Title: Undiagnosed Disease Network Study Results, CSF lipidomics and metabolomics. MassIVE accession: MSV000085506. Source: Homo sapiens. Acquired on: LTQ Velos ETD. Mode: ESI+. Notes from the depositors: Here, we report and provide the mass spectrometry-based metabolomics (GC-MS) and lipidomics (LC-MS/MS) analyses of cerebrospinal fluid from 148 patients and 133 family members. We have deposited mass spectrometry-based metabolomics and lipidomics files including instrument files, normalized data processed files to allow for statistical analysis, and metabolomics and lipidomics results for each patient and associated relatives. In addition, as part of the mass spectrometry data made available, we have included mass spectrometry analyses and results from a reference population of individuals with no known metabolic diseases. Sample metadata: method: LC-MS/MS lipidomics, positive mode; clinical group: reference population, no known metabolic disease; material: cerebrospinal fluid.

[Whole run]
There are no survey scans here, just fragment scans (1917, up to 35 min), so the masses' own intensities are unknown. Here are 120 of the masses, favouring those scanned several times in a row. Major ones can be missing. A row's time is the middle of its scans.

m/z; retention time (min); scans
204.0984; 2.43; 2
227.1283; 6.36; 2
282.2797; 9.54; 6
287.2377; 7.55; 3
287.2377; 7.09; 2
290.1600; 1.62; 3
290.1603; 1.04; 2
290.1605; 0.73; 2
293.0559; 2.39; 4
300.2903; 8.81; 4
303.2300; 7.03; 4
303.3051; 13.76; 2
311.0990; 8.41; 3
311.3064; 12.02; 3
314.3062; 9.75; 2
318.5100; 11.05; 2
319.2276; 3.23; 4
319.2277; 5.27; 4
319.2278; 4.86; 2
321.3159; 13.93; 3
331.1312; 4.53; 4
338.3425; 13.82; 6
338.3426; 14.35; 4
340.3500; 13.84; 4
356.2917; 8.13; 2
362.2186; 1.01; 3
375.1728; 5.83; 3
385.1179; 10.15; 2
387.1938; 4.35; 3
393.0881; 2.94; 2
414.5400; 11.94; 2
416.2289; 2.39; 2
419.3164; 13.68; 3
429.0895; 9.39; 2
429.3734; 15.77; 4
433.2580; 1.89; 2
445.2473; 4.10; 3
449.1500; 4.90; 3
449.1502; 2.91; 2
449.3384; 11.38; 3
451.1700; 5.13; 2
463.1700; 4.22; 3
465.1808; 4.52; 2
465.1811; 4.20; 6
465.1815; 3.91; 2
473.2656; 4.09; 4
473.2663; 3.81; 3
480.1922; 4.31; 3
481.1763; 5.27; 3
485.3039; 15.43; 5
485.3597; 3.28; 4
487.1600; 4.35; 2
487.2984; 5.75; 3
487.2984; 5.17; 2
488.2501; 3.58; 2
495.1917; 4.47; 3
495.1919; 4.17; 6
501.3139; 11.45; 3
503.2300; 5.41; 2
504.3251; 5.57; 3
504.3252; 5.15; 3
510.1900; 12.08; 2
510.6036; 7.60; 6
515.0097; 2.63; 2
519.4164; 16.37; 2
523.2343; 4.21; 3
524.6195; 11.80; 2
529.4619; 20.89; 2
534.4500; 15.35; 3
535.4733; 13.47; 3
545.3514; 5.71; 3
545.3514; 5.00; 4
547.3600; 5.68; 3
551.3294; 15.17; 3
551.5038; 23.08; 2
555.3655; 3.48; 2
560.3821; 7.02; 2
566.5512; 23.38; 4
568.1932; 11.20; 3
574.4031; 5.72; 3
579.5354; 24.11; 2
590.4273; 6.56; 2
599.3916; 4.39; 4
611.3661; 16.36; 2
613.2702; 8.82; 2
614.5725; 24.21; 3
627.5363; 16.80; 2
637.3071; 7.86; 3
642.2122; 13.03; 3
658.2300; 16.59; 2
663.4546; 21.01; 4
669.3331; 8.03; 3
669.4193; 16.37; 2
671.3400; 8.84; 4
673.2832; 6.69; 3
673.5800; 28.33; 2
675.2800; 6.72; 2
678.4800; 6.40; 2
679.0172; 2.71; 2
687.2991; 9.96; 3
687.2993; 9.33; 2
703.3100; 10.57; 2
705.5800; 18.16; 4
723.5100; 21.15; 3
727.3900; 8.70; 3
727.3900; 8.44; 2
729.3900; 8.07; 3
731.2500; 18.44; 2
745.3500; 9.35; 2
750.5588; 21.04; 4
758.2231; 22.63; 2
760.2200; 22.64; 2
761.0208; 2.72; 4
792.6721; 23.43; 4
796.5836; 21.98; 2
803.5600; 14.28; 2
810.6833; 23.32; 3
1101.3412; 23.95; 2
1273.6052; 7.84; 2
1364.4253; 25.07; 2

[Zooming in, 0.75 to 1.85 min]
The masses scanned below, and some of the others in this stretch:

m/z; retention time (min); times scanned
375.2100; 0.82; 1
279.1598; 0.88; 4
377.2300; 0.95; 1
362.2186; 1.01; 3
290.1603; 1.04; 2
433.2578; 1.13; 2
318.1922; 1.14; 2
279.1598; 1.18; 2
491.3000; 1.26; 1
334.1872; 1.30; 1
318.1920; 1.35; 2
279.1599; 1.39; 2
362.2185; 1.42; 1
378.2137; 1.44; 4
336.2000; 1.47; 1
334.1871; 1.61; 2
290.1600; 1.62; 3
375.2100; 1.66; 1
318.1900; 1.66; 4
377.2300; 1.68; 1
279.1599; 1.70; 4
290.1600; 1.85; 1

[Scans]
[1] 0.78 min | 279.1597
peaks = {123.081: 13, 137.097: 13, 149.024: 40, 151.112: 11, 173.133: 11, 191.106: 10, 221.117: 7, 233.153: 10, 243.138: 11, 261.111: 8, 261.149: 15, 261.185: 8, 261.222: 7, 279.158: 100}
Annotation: The ion is C16H23O4+. Estimated probability 1.00.

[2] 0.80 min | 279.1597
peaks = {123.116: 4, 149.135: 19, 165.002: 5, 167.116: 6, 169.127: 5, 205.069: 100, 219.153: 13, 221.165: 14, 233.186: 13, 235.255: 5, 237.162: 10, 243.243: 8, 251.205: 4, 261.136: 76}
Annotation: The ion is C16H23O4+. This scan alone may not settle the call. Some main peaks are unassigned, so the spectrum may be mixed.

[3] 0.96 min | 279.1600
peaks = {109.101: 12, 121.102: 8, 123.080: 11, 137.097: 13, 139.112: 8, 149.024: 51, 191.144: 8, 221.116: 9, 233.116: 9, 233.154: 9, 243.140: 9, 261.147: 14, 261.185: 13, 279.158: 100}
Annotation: Likely formula C16H22O4 ([M+H]+, ion C16H23O4+). Estimated probability 1.00.
Possible structures for C16H22O4 [M+H]+ (probability): Dibutyl phthalate, CCCCOC(=O)c1ccccc1C(=O)OCCCC, p=0.12; Octyl hydrogen phthalate, CCCCCCCCOC(=O)c1ccccc1C(=O)O, p=0.04; something else, p=0.84

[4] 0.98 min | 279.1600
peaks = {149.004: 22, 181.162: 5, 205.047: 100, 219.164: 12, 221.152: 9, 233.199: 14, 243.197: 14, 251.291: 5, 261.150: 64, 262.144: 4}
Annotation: Losses from the precursor: H2O to 261.150. Best ion formula, uncertain: C16H23O4+. This scan alone may not settle the call. Some main peaks are unassigned, so the spectrum may be mixed.

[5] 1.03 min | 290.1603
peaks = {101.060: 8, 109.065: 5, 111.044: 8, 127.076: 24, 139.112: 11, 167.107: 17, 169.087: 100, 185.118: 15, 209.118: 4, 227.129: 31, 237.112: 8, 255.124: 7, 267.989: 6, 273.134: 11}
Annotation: The ion is C13H24NO6+. Estimated probability 0.99.

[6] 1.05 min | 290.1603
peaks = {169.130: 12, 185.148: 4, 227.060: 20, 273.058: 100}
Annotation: The ion is C13H24NO6+. This scan alone may not settle the call. Some main peaks are unassigned, so the spectrum may be mixed.

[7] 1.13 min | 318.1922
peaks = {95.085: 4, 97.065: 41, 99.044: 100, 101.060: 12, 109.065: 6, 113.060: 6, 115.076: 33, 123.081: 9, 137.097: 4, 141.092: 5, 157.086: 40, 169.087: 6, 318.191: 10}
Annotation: Likely formula C15H24O6 ([M+NH4]+, ion C15H28NO6+). Estimated probability 0.88.
Possible structures for C15H24O6 [M+NH4]+ (probability): CC=COC1C(C2COC(C)(C)O2)OC2OC(C)(C)OC21, p=0.11; something else, p=0.89

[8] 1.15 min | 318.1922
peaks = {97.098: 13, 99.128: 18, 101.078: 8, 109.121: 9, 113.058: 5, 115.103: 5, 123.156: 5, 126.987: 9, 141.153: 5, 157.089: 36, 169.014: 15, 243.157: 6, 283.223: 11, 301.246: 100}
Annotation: The ion is C15H28NO6+. This scan alone may not settle the call. Some main peaks are unassigned, so the spectrum may be mixed.

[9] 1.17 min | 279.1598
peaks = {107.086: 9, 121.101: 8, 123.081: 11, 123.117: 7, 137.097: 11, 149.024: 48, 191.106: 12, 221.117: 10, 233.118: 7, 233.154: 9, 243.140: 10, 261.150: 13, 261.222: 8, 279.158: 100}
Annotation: Likely formula C16H22O4 ([M+H]+, ion C16H23O4+). Estimated probability 0.99.
Possible structures for C16H22O4 [M+H]+ (probability): Octyl hydrogen phthalate, CCCCCCCCOC(=O)c1ccccc1C(=O)O, p=0.12; Dibutyl phthalate, CCCCOC(=O)c1ccccc1C(=O)OCCCC, p=0.04; something else, p=0.84

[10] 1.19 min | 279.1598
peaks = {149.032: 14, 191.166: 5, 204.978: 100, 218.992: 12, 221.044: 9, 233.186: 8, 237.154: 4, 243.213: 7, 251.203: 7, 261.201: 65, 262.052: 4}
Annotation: The ion is C16H23O4+. This scan alone may not settle the call. Some main peaks are unassigned, so the spectrum may be mixed.

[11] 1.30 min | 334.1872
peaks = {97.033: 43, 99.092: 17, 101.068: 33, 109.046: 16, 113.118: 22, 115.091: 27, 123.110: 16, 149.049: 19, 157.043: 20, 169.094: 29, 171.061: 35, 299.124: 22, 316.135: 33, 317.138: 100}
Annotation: Fragments with one fitting formula: 99.092 C5H11N2+.

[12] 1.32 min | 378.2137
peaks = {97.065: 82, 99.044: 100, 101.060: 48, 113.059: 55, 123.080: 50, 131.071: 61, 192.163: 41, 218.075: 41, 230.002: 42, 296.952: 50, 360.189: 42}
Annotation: Best ion formula, uncertain: C17H32NO8+. This scan alone may not settle the call. Estimated probability 0.70.

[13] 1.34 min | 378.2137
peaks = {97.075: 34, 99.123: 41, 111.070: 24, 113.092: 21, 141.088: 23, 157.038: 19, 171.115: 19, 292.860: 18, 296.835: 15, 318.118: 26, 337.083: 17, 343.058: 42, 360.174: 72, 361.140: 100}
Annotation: Best ion formula, uncertain: C17H32NO8+. This scan alone may not settle the call. Some main peaks are unassigned, so the spectrum may be mixed.

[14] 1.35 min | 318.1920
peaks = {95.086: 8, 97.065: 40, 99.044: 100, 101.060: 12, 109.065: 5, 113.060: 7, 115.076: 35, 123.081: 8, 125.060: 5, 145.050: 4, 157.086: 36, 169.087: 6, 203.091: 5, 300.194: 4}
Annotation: Likely formula C15H24O6 ([M+NH4]+, ion C15H28NO6+). Estimated probability 0.93.

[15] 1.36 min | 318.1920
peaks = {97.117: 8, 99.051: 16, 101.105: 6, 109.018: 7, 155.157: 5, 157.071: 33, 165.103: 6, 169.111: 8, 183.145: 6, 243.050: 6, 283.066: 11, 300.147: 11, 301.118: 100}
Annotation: The ion is C15H28NO6+. This scan alone may not settle the call. Some main peaks are unassigned, so the spectrum may be mixed.

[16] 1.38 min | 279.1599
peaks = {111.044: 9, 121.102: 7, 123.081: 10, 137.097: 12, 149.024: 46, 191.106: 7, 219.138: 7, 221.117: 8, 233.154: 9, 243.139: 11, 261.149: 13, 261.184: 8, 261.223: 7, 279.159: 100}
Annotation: The ion is C16H23O4+. Estimated probability 1.00.

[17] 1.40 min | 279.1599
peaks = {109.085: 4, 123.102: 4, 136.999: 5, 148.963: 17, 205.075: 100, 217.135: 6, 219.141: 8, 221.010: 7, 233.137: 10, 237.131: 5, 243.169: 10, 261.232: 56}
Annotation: The ion is C16H23O4+. This scan alone may not settle the call. Some main peaks are unassigned, so the spectrum may be mixed.

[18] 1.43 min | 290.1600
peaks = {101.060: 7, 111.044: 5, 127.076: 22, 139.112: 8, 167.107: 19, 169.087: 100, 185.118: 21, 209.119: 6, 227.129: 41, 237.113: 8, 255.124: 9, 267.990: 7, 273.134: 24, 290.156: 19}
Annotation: The ion is C13H24NO6+. Estimated probability 0.99.

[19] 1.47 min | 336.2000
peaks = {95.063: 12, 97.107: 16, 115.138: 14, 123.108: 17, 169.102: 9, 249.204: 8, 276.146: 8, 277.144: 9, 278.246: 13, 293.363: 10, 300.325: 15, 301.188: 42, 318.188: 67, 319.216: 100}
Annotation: Unknown.

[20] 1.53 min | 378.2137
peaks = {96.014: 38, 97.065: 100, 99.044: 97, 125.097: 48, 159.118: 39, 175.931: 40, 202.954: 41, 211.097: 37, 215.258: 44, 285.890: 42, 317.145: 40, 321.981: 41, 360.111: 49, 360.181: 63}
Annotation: Best ion formula, uncertain: C17H32NO8+. This scan alone may not settle the call.

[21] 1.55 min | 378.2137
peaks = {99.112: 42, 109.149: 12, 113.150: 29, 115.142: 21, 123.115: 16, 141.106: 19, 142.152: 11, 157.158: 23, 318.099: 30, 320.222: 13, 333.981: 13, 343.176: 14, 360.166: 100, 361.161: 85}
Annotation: Losses from the precursor: H2O + NH3 to 343.176. Best ion formula, uncertain: C17H32NO8+. This scan alone may not settle the call. Some main peaks are unassigned, so the spectrum may be mixed.

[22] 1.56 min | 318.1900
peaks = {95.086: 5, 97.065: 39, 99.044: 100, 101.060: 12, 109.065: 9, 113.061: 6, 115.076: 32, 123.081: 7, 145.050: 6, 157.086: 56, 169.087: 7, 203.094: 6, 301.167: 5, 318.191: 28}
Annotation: Likely formula C15H24O6 ([M+NH4]+, ion C15H28NO6+). Estimated probability 0.93.

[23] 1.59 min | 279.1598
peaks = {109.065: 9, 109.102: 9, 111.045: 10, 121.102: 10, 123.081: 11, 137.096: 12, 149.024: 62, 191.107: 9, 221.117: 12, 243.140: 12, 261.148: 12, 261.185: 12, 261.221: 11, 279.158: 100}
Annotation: The ion is C16H23O4+. Estimated probability 1.00.

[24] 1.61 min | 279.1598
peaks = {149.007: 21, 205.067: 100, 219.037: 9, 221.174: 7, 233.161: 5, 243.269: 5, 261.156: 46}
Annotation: The ion is C16H23O4+. This scan alone may not settle the call. Some main peaks are unassigned, so the spectrum may be mixed.

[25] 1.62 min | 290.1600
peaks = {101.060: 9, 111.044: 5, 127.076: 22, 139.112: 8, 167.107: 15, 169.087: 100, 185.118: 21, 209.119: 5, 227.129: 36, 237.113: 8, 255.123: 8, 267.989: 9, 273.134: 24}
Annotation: The ion is C13H24NO6+. Estimated probability 0.99.

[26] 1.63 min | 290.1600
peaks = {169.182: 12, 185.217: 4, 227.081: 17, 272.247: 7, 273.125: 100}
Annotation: The ion is C13H24NO6+. This scan alone may not settle the call. Some main peaks are unassigned, so the spectrum may be mixed.

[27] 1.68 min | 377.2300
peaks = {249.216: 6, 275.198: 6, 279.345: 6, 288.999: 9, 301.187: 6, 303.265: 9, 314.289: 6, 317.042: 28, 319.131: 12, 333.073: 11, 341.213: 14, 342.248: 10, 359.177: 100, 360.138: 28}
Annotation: Best ion formula, uncertain: C20H34NaO5+. This scan alone may not settle the call. Some main peaks are unassigned, so the spectrum may be mixed.

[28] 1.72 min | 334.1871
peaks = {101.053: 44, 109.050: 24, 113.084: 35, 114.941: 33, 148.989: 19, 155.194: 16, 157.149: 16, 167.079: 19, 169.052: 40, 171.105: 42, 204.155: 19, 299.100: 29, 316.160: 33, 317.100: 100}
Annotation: Fragments with one fitting formula: 109.050 C3H9O4+.

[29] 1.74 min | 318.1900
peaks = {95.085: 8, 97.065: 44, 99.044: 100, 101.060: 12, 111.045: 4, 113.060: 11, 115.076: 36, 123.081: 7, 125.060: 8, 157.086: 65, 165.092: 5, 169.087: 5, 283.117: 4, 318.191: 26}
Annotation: Likely formula C15H24O6 ([M+NH4]+, ion C15H28NO6+). Estimated probability 0.93.

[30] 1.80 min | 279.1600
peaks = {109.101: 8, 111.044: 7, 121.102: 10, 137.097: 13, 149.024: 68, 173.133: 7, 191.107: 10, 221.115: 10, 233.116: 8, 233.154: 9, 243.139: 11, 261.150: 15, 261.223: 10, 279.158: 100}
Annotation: Losses from the precursor: H2O to 261.150, 2 H2O to 243.139, CH2O2 to 233.154. Likely formula C16H22O4 ([M+H]+, ion C16H23O4+). Estimated probability 0.85.
Possible structures for C16H22O4 [M+H]+ (probability): Dibutyl phthalate, CCCCOC(=O)c1ccccc1C(=O)OCCCC, p=0.12; something else, p=0.88

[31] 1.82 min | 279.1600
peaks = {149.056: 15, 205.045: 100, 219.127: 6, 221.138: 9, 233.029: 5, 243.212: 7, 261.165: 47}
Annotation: The ion is C16H23O4+. This scan alone may not settle the call. Some main peaks are unassigned, so the spectrum may be mixed.

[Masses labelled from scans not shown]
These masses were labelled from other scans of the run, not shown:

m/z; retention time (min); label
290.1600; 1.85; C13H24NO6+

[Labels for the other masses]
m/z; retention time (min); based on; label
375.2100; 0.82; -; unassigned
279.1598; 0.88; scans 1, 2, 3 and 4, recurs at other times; probably C16H22O4 [M+H]+ (perhaps background, or a peak's tail)
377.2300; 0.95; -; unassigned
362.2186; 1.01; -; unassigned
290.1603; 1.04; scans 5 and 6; C13H24NO6+
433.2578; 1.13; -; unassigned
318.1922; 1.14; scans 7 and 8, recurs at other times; probably C15H24O6 [M+NH4]+ (perhaps background, or a peak's tail)
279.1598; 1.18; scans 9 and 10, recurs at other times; probably C16H22O4 [M+H]+ (perhaps background, or a peak's tail)
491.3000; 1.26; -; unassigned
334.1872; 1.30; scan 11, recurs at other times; unassigned (perhaps background, or a peak's tail)
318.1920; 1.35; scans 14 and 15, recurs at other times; probably C15H24O6 [M+NH4]+ (perhaps background, or a peak's tail)
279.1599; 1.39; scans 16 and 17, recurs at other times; C16H23O4+ (perhaps background, or a peak's tail)
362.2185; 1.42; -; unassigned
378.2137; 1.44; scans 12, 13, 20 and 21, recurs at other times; tentatively C17H32NO8+ (perhaps background, or a peak's tail)
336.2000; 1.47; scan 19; unassigned
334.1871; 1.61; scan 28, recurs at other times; unassigned (perhaps background, or a peak's tail)
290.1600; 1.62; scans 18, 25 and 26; C13H24NO6+
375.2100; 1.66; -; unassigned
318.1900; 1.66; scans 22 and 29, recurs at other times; probably C15H24O6 [M+NH4]+ (perhaps background, or a peak's tail)
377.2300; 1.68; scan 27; tentatively C20H34NaO5+ (the spectrum may be mixed)
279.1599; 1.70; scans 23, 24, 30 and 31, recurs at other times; probably C16H22O4 [M+H]+ (perhaps background, or a peak's tail)